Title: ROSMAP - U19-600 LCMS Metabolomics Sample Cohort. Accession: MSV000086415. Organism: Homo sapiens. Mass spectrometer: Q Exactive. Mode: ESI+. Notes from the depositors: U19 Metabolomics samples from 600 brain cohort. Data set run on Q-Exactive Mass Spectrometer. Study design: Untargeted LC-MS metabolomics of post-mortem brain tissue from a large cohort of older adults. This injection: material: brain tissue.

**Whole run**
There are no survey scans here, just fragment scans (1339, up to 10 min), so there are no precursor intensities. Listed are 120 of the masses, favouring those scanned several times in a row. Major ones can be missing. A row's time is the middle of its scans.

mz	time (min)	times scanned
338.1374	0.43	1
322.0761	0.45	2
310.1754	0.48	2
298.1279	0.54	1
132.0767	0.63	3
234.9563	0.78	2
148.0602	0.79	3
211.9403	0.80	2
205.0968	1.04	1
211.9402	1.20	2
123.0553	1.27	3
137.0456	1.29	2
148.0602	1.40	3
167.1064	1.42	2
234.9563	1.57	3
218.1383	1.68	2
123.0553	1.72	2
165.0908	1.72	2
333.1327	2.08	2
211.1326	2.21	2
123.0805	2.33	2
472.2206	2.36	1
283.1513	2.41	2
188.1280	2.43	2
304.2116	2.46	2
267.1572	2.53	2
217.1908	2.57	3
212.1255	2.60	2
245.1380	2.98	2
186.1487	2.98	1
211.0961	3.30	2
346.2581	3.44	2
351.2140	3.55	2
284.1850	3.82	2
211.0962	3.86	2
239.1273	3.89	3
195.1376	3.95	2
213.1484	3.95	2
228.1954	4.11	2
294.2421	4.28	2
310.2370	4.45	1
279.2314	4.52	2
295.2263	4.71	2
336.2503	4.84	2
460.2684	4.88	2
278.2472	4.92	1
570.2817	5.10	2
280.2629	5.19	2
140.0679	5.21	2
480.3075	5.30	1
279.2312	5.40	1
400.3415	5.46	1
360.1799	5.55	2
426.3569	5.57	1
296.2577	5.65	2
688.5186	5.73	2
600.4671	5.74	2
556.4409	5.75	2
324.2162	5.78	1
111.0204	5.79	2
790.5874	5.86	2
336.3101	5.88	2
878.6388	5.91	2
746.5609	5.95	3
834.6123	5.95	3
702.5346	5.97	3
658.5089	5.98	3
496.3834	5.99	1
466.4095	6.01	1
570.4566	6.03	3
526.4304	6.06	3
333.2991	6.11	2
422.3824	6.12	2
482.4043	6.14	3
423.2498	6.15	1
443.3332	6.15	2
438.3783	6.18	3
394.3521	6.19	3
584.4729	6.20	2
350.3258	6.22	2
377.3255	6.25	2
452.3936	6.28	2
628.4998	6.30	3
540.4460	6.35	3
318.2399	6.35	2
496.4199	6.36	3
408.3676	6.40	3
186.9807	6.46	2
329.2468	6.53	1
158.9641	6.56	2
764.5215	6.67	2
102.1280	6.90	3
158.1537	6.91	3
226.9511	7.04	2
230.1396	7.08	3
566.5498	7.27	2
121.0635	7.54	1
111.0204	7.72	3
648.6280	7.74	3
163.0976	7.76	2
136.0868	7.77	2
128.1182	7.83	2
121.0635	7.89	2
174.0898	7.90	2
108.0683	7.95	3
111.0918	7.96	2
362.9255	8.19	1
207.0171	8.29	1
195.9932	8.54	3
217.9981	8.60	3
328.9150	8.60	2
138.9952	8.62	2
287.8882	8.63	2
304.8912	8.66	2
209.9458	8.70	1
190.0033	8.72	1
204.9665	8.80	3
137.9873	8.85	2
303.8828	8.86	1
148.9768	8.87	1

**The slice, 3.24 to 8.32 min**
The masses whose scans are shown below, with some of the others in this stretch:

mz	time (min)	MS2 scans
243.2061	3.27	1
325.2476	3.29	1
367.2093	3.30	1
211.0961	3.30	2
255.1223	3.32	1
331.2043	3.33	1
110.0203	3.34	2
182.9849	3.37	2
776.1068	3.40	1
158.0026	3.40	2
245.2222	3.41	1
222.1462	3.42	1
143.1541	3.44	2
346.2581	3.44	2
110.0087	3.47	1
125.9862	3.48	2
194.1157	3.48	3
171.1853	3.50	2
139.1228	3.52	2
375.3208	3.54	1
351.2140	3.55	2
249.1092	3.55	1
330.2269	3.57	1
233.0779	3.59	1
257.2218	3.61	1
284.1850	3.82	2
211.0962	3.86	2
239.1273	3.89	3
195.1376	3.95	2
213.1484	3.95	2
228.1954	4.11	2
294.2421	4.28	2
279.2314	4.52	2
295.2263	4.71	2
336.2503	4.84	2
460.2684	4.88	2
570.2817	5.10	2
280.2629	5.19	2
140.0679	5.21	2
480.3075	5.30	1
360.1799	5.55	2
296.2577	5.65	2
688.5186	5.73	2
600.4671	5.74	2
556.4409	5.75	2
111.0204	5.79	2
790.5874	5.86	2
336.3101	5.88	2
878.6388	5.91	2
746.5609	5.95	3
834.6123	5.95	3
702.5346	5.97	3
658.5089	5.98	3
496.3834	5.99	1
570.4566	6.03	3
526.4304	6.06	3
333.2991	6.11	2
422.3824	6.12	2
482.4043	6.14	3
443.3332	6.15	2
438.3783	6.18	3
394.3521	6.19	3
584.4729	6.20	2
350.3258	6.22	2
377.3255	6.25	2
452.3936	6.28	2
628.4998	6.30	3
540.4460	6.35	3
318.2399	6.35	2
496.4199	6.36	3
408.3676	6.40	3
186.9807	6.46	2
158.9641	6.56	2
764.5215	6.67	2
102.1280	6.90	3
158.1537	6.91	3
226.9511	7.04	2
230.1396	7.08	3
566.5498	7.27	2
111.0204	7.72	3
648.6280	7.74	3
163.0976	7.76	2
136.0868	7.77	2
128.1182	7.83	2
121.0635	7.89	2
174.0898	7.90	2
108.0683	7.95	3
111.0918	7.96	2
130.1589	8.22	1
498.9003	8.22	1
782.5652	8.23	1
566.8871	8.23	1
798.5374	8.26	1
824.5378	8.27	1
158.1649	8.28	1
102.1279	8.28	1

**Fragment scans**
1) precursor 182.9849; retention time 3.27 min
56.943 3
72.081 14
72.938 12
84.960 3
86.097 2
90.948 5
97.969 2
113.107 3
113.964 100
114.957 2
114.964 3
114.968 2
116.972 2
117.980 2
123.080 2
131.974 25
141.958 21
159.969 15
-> Likely inorganic or metal-containing ion. Confidence 0.80.

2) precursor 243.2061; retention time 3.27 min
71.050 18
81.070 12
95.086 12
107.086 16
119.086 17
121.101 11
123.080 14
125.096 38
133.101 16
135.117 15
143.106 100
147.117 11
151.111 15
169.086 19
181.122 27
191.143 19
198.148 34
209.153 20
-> Neutral losses: C2H7N to 198.148. Low-mass fragments fit 143.106 C8H15O2+, 125.096 C8H13O+, 95.086 C7H11+, 81.070 C6H9+, 71.050 C4H7O+.

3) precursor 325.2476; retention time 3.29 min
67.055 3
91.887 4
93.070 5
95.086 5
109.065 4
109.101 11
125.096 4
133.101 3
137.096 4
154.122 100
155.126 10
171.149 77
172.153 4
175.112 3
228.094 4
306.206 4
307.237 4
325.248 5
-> Ion C18H33N2O3+, likely [M+H]+ of C18H32N2O3; structure open. Confidence 0.80.
Peak assignments:
- 93.070 = C7H9+
- 95.086 = C7H11+
- 109.101 = C8H13+
- 154.122 = C9H16NO+ (C9H17NO2 lost)
- 171.149 = C9H19N2O+ (C9H14O2 lost)
- 325.248 = precursor

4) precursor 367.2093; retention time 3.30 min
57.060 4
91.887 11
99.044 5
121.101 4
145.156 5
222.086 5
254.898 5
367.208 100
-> Best ion formula, uncertain: C18H32NaO6+. A better scan would help confirm this.

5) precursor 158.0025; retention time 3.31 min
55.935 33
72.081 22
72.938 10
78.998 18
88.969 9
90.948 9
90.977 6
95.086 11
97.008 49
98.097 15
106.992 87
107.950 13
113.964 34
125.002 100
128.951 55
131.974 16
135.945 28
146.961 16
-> Not annotated.

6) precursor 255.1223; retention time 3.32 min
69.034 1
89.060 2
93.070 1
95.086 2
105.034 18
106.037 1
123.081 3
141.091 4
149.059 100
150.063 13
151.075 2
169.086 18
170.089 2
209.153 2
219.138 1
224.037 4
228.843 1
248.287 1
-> [M+H]+ of C13H18O5; best candidate, uncertain: 2-[2-(2-hydroxyethoxy)ethoxy]ethyl benzoate, O=C(OCCOCCOCCO)c1ccccc1. Confidence 0.61.
Candidates for C13H18O5 [M+H]+, with the chance of each:
- 2-[2-(2-hydroxyethoxy)ethoxy]ethyl benzoate, O=C(OCCOCCOCCO)c1ccccc1, p=61%
- not listed, p=39%
Peak assignments:
- 105.034 = C7H5O+ (C6H14O4 lost)
- 141.091 = C8H13O2+ (C5H6O3 lost)
- 149.059 = C9H9O2+ (C4H10O3 lost)
- 169.086 = C9H13O3+ (C4H6O2 lost)

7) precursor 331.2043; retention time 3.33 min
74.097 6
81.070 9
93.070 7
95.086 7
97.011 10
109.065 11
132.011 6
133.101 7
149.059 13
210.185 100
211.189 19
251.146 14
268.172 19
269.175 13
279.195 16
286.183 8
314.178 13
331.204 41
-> Ion C16H31N2O3S+, likely [M+H]+ of C16H30N2O3S; structure open. Confidence 0.72. Likely class: Carboxylic acids and derivatives.
Peak assignments:
- 74.097 = C4H12N+
- 81.070 = C6H9+
- 93.070 = C7H9+
- 95.086 = C7H11+
- 97.011 = C5H5S+
- 109.065 = C7H9O+
- 132.011 = C4H6NO2S+ (C12H25NO lost)
- 133.101 = C10H13+
- 149.059 = C9H9O2+
- 210.185 = C13H24NO+ (C3H7NO2S lost)
- 251.146 = C15H23OS+
- 268.172 = C15H26NOS+ (CH5NO2 lost)
- 314.178 = C16H28NO3S+ (NH3 lost)
- 331.204 = precursor

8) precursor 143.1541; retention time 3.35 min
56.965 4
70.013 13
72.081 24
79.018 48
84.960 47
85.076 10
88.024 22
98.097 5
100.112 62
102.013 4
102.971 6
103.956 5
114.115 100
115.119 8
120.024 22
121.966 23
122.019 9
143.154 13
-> Ion C8H19N2+, likely [M+H]+ of C8H18N2; structure open. Confidence 0.81.
Peak assignments:
- 72.081 = C4H10N+ (C4H9N lost)
- 85.076 = C4H9N2+ (C4H10 lost)
- 98.097 = C6H12N+ (C2H7N lost)
- 100.112 = C6H14N+ (C2H5N lost)
- 143.154 = precursor

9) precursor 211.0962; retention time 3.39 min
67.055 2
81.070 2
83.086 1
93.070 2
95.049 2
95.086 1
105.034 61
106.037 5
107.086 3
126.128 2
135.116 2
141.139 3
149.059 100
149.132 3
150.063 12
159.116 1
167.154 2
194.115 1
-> [M+H]+ of C11H14O4, probably 2-(2-Hydroxyethoxy)ethyl benzoate, O=C(OCCOCCO)c1ccccc1. Confidence 0.75.
Candidates for C11H14O4 [M+H]+, with the chance of each:
- 2-(2-Hydroxyethoxy)ethyl benzoate, O=C(OCCOCCO)c1ccccc1, p=75%
- not listed, p=25%
Peak assignments:
- 105.034 = C7H5O+ benzoyl
- 149.059 = C9H9O2+ (C2H6O2 lost)

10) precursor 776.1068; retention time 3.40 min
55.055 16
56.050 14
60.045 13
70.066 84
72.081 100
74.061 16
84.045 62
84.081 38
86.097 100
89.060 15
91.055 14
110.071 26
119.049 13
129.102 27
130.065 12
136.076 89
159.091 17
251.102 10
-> Low-mass fragments fit 136.076 C8H10NO+, 130.065 C9H8N+, 129.102 C6H13N2O+, 110.071 C5H8N3+, 91.055 C7H7+, 89.060 C4H9O2+, 86.097 C5H12N+, 84.081 C5H10N+, 84.045 C4H6NO+.

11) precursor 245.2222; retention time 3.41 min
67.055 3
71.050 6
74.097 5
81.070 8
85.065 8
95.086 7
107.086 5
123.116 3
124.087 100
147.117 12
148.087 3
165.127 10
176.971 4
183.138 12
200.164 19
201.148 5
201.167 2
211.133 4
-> Neutral losses: C2H7N to 200.164. Low-mass fragments fit 85.065 C5H9O+.

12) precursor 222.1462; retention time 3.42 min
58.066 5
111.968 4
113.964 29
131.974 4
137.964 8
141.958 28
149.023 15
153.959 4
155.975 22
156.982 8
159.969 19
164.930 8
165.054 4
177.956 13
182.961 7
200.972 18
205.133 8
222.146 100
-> Ion formula C11H21NNaO2+; adduct and structure open. Another ion of the same compound would help confirm this. Much of the strong signal is not assigned to this ion.

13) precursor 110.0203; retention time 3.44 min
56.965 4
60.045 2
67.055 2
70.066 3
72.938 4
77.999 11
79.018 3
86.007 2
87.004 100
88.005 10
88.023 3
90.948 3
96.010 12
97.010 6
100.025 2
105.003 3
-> Likely inorganic or metal-containing ion. A better scan would help confirm this. Confidence 0.89.

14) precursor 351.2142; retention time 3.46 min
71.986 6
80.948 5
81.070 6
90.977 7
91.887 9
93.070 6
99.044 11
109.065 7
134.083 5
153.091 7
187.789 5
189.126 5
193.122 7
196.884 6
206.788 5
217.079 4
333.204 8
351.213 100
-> Best ion formula, uncertain: C18H32NaO5+. Another ion of the same compound would help confirm this.

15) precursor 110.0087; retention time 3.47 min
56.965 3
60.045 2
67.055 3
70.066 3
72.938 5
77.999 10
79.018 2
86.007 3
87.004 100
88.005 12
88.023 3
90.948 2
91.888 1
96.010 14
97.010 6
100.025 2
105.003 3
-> Reads as magnesium adduct ion (MgC3H4NO2+). Confidence 0.94.

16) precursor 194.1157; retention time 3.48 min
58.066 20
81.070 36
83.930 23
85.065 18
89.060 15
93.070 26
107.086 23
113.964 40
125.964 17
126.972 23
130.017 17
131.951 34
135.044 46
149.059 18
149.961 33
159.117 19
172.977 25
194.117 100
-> Likely inorganic or metal-containing ion. A better scan would help confirm this. Confidence 0.76.

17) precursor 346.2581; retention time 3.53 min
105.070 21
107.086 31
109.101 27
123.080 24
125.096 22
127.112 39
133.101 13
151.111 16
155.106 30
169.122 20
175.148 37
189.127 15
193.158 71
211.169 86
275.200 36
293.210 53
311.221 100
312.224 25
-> Ion C18H36NO5+, likely [M+NH4]+ of C18H32O5; structure open. Confidence 0.91.
Peak assignments:
- 105.070 = C8H9+
- 107.086 = C8H11+
- 109.101 = C8H13+
- 123.080 = C8H11O+
- 125.096 = C8H13O+
- 127.112 = C8H15O+
- 133.101 = C10H13+
- 151.111 = C10H15O+
- 155.106 = C9H15O2+ (C9H21NO3 lost)
- 169.122 = C10H17O2+ (C8H19NO3 lost)
- 175.148 = C13H19+
- 189.127 = C13H17O+
- 211.169 = C13H23O2+ (C5H13NO3 lost)
- 275.200 = C18H27O2+

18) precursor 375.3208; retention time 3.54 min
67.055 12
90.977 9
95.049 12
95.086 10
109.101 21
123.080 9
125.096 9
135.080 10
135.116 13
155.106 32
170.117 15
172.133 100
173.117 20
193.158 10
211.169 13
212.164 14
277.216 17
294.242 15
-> Low-mass fragments fit 173.117 C9H17O3+, 172.133 C9H18NO2+, 135.116 C10H15+, 135.080 C9H11O+, 125.096 C8H13O+, 123.080 C8H11O+, 109.101 C8H13+, 95.086 C7H11+, 95.049 C6H7O+.

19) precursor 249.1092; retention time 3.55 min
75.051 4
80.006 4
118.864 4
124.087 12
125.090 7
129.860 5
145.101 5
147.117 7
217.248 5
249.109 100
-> Best ion formula, uncertain: C12H18NaO4+. A better scan would help confirm this.

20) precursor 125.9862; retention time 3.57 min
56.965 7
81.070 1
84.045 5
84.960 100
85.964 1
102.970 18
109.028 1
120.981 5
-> Reads as calcium adduct ion (CaC3H4NO2+). Confidence 0.65.

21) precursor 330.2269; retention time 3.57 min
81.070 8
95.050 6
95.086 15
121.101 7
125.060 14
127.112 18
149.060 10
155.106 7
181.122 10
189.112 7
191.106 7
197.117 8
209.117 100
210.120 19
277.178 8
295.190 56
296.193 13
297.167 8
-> Ion C17H32NO5+, likely [M+NH4]+ of C17H28O5; structure open. Much of the strong signal is not assigned to this ion.

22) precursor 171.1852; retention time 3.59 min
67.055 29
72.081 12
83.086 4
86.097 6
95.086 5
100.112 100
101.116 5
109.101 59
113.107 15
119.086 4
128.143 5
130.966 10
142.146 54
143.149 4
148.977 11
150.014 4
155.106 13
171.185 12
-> Ion C10H23N2+, likely [M+H]+ of C10H22N2; structure open. Confidence 0.86.
Candidates for C10H22N2 [M+H]+, with the chance of each:
- N,N,N',N'-tetraethylethene-1,2-diamine, CCN(C=CN(CC)CC)CC, p=17%
- not listed, p=83%
Peak assignments:
- 67.055 = C5H7+
- 72.081 = C4H10N+ (C6H13N lost)
- 83.086 = C6H11+ (C4H12N2 lost)
- 86.097 = C5H12N+ (C5H11N lost)
- 100.112 = C6H14N+ (C4H9N lost)
- 113.107 = C6H13N2+ (C4H10 lost)
- 128.143 = C8H18N+ (C2H5N lost)
- 171.185 = precursor

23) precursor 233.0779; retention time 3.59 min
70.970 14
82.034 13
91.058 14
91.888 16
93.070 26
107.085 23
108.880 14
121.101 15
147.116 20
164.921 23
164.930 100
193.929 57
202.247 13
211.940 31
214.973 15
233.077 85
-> Likely inorganic or metal-containing ion. A better scan would help confirm this. Confidence 0.78.

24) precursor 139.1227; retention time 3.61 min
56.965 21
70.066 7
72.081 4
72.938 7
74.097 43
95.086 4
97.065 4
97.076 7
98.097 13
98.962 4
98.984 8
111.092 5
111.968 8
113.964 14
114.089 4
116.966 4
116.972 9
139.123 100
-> Ion formula C8H15N2+; adduct and structure open. A better scan would help confirm this.

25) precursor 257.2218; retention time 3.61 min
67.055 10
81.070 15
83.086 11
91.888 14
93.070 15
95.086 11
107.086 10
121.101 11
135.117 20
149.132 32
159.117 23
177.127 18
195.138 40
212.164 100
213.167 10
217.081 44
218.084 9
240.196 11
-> Best ion formula, uncertain: C14H29N2O2+. Another ion of the same compound would help confirm this. Confidence 0.80.
Peak assignments:
- 67.055 = C5H7+ (C9H22N2O2 lost)
- 81.070 = C6H9+ (C8H20N2O2 lost)
- 83.086 = C6H11+ (C8H18N2O2 lost)
- 93.070 = C7H9+
- 95.086 = C7H11+ (C7H18N2O2 lost)
- 107.086 = C8H11+
- 121.101 = C9H13+
- 135.117 = C10H15+
- 149.132 = C11H17+
- 212.164 = C12H22NO2+ (C2H7N lost)
- 240.196 = C14H26NO2+ (NH3 lost)

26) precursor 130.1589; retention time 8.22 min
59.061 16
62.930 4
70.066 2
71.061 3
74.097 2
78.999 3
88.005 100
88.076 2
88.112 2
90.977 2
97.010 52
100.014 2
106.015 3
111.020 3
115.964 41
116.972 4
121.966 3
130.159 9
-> Ion formula C8H20N+; adduct and structure open. A better scan would help confirm this. Much of the strong signal is not assigned to this ion.

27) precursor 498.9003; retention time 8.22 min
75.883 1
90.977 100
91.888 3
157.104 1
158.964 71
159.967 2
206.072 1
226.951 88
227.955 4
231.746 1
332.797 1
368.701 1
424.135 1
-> Likely salt cluster ion. Confidence 0.96.

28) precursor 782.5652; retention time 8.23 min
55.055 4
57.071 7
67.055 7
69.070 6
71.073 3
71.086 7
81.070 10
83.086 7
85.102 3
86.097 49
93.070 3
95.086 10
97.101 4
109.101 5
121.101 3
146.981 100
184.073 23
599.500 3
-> Ion C42H82NNaO8P+, likely [M+Na]+ of C42H82NO8P; structure open. Confidence 0.73.
Peak assignments:
- 57.071 = C4H9+
- 67.055 = C5H7+
- 69.070 = C5H9+
- 71.086 = C5H11+
- 81.070 = C6H9+
- 83.086 = C6H11+
- 86.097 = C5H12N+
- 95.086 = C7H11+
- 97.101 = C7H13+
- 109.101 = C8H13+
- 146.981 = C2H5NaO4P+

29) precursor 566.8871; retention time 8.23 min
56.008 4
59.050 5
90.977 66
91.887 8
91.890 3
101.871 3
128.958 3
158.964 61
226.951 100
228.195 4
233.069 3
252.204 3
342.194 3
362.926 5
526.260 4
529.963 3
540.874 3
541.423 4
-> Likely salt cluster ion. Confidence 0.80.

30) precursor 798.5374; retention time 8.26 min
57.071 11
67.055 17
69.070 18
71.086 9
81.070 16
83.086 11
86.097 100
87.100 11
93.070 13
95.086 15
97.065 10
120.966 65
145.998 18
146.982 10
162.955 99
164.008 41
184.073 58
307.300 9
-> Tentatively the lipid PE O-40:7 (C45H78NO7P, [M+Na]+). Another ion of the same compound would help confirm this. Confidence 0.64.
Peak assignments:
- 57.071 = C4H9+
- 67.055 = C5H7+
- 69.070 = C5H9+
- 71.086 = C5H11+
- 81.070 = C6H9+
- 83.086 = C6H11+
- 86.097 = C5H12N+
- 93.070 = C7H9+
- 95.086 = C7H11+
- 97.065 = C6H9O+
- 145.998 = C2H6NNaO3P+
- 146.982 = C2H5NaO4P+
- 164.008 = C2H8NNaO4P+
- 307.300 = C21H39O+

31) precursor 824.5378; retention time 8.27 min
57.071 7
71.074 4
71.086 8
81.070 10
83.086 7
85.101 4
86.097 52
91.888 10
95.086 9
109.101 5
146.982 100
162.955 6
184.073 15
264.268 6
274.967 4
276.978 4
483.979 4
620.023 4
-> Low-mass fragments fit 109.101 C8H13+, 95.086 C7H11+, 86.097 C5H12N+, 83.086 C6H11+.

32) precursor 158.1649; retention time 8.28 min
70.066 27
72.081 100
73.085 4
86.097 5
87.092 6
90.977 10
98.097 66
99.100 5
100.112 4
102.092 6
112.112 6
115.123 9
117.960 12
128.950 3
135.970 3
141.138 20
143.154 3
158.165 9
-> [M+H]+ of C8H19N3; best candidate, uncertain: 1,4,7-Triazacycloundecane, C1CCNCCNCCNC1. Confidence 0.50.
Candidates for C8H19N3 [M+H]+, with the chance of each:
- 1,4,7-Triazacycloundecane, C1CCNCCNCCNC1, p=50%
- 1,4,8-triazacycloundecane, C1CNCCCNCCNC1, p=5%
- not listed, p=45%
Peak assignments:
- 70.066 = C4H8N+ (C4H12N2 lost)
- 72.081 = C4H10N+ (C4H10N2 lost)
- 86.097 = C5H12N+ (C3H8N2 lost)
- 87.092 = C4H11N2+ (C4H9N lost)
- 98.097 = C6H12N+ (C2H8N2 lost)
- 112.112 = C7H14N+ (CH6N2 lost)
- 115.123 = C6H15N2+ (C2H5N lost)
- 141.138 = C8H17N2+ (NH3 lost)
- 158.165 = precursor

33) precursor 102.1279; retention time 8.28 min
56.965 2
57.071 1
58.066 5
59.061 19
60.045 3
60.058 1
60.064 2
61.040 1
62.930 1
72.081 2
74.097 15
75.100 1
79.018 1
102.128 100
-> Ion formula C6H16N+; adduct and structure open.

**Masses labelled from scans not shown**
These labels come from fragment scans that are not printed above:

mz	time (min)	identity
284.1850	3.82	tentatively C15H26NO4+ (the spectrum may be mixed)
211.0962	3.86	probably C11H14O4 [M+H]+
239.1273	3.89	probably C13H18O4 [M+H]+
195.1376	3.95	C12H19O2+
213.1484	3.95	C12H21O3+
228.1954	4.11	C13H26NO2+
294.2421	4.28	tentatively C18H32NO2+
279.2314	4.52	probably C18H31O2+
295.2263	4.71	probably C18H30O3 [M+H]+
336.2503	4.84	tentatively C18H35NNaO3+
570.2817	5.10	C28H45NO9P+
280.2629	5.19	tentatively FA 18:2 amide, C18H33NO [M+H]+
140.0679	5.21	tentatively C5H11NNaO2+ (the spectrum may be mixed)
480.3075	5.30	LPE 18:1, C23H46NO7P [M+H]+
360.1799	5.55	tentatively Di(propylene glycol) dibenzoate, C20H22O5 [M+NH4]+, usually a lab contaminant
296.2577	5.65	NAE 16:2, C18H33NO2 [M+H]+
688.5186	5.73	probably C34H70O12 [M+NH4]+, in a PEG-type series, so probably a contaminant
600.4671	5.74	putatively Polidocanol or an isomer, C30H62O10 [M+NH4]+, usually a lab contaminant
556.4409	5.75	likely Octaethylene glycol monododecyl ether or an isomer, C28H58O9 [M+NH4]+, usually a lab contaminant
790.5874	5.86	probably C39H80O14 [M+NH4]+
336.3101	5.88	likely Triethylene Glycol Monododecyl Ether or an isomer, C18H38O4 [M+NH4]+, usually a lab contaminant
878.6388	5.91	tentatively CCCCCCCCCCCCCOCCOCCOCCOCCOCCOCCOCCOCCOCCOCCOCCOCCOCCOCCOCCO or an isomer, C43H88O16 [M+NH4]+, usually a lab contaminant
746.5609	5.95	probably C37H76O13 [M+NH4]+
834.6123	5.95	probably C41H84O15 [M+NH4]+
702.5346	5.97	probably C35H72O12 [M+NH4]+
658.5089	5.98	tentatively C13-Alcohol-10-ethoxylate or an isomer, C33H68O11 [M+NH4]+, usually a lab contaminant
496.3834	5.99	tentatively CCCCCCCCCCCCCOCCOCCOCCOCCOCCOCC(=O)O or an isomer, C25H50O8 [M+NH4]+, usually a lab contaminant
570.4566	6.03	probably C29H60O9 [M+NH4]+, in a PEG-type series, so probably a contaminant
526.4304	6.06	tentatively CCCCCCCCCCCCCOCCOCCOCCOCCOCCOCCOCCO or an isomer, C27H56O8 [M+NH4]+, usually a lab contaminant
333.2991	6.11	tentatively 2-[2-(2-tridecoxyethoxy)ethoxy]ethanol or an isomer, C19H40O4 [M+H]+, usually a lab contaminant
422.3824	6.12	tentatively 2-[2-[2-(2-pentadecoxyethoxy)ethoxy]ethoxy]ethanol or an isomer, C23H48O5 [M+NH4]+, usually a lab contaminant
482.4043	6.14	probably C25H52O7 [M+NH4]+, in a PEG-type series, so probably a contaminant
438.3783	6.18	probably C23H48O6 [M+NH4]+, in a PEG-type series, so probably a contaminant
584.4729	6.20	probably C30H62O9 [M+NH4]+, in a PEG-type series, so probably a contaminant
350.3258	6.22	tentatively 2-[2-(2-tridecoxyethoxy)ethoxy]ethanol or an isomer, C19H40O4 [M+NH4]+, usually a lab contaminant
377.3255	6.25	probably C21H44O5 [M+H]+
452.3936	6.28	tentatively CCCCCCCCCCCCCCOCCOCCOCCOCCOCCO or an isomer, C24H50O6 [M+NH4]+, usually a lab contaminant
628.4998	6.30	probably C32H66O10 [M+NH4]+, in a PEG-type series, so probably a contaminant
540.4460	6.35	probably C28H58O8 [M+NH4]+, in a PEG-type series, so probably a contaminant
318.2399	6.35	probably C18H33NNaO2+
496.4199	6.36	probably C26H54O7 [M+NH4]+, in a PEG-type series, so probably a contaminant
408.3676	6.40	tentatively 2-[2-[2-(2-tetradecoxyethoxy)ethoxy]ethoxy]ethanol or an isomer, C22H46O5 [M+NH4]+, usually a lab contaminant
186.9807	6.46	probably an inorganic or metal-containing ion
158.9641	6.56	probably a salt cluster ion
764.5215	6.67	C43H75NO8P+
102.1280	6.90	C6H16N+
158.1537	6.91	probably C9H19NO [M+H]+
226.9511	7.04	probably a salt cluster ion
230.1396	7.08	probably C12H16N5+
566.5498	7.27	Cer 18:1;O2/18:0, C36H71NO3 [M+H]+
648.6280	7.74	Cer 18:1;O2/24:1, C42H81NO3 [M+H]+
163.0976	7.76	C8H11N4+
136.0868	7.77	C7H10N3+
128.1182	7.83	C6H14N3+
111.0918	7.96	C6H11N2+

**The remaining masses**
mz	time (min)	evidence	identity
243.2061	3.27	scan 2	not assigned
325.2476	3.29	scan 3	probably C18H32N2O3 [M+H]+
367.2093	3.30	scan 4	tentatively C18H32NaO6+
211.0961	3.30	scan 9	likely 2-(2-Hydroxyethoxy)ethyl benzoate, C11H14O4 [M+H]+, usually a lab contaminant
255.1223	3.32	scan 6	tentatively 2-[2-(2-hydroxyethoxy)ethoxy]ethyl benzoate, C13H18O5 [M+H]+, usually a lab contaminant
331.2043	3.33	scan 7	probably C16H30N2O3S [M+H]+
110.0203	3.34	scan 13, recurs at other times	probably an inorganic or metal-containing ion (perhaps background, or a peak's tail)
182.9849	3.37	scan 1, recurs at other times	probably an inorganic or metal-containing ion (perhaps background, or a peak's tail)
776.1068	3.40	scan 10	not assigned
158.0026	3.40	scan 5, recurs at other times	not assigned (perhaps background, or a peak's tail)
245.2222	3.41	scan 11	not assigned
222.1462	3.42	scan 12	probably C11H21NNaO2+ (the spectrum may be mixed)
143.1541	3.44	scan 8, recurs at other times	probably C8H18N2 [M+H]+ (perhaps background, or a peak's tail)
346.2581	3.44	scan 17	probably C18H32O5 [M+NH4]+
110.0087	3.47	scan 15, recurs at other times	probably a magnesium adduct ion (perhaps background, or a peak's tail)
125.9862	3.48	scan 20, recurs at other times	probably a calcium adduct ion (perhaps background, or a peak's tail)
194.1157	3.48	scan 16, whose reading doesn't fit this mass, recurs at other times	not assigned (perhaps background, or a peak's tail)
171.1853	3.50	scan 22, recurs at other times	probably C10H22N2 [M+H]+ (perhaps background, or a peak's tail)
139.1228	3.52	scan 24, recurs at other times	probably C8H15N2+ (perhaps background, or a peak's tail)
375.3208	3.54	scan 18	not assigned
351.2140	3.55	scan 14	tentatively C18H32NaO5+
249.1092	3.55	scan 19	tentatively C12H18NaO4+
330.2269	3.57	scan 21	probably C17H28O5 [M+NH4]+ (the spectrum may be mixed)
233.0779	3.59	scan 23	probably an inorganic or metal-containing ion
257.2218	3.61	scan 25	tentatively C14H29N2O2+
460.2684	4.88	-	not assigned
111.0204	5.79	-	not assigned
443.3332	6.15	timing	probably [M+Na]+ of the molecule that gives 438.3783 (C23H48O6), in a PEG-type series, so probably a contaminant
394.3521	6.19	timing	probably [M+NH4]+ of the molecule that gives 377.3255 (C21H44O5)
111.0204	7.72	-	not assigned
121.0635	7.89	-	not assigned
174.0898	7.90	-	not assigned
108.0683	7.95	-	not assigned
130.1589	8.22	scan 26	probably C8H20N+ (the spectrum may be mixed)
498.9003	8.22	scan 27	probably a salt cluster ion
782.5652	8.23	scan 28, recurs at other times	probably C42H82NO8P [M+Na]+ (perhaps background, or a peak's tail)
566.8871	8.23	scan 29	probably a salt cluster ion
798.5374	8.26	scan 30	tentatively PE O-40:7, C45H78NO7P [M+Na]+
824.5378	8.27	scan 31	not assigned
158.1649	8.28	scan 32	tentatively 1,4,7-Triazacycloundecane, C8H19N3 [M+H]+
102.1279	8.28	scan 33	probably C6H16N+

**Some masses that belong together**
- At 6.18 min, 2 masses probably come from one molecule, C23H48O6, in a PEG-type series, so probably a contaminant: 438.3783 [M+NH4]+ and 443.3332 [M+Na]+.
- At 6.25 min, 2 masses probably come from one molecule, C21H44O5: 377.3255 [M+H]+ and 394.3521 [M+NH4]+.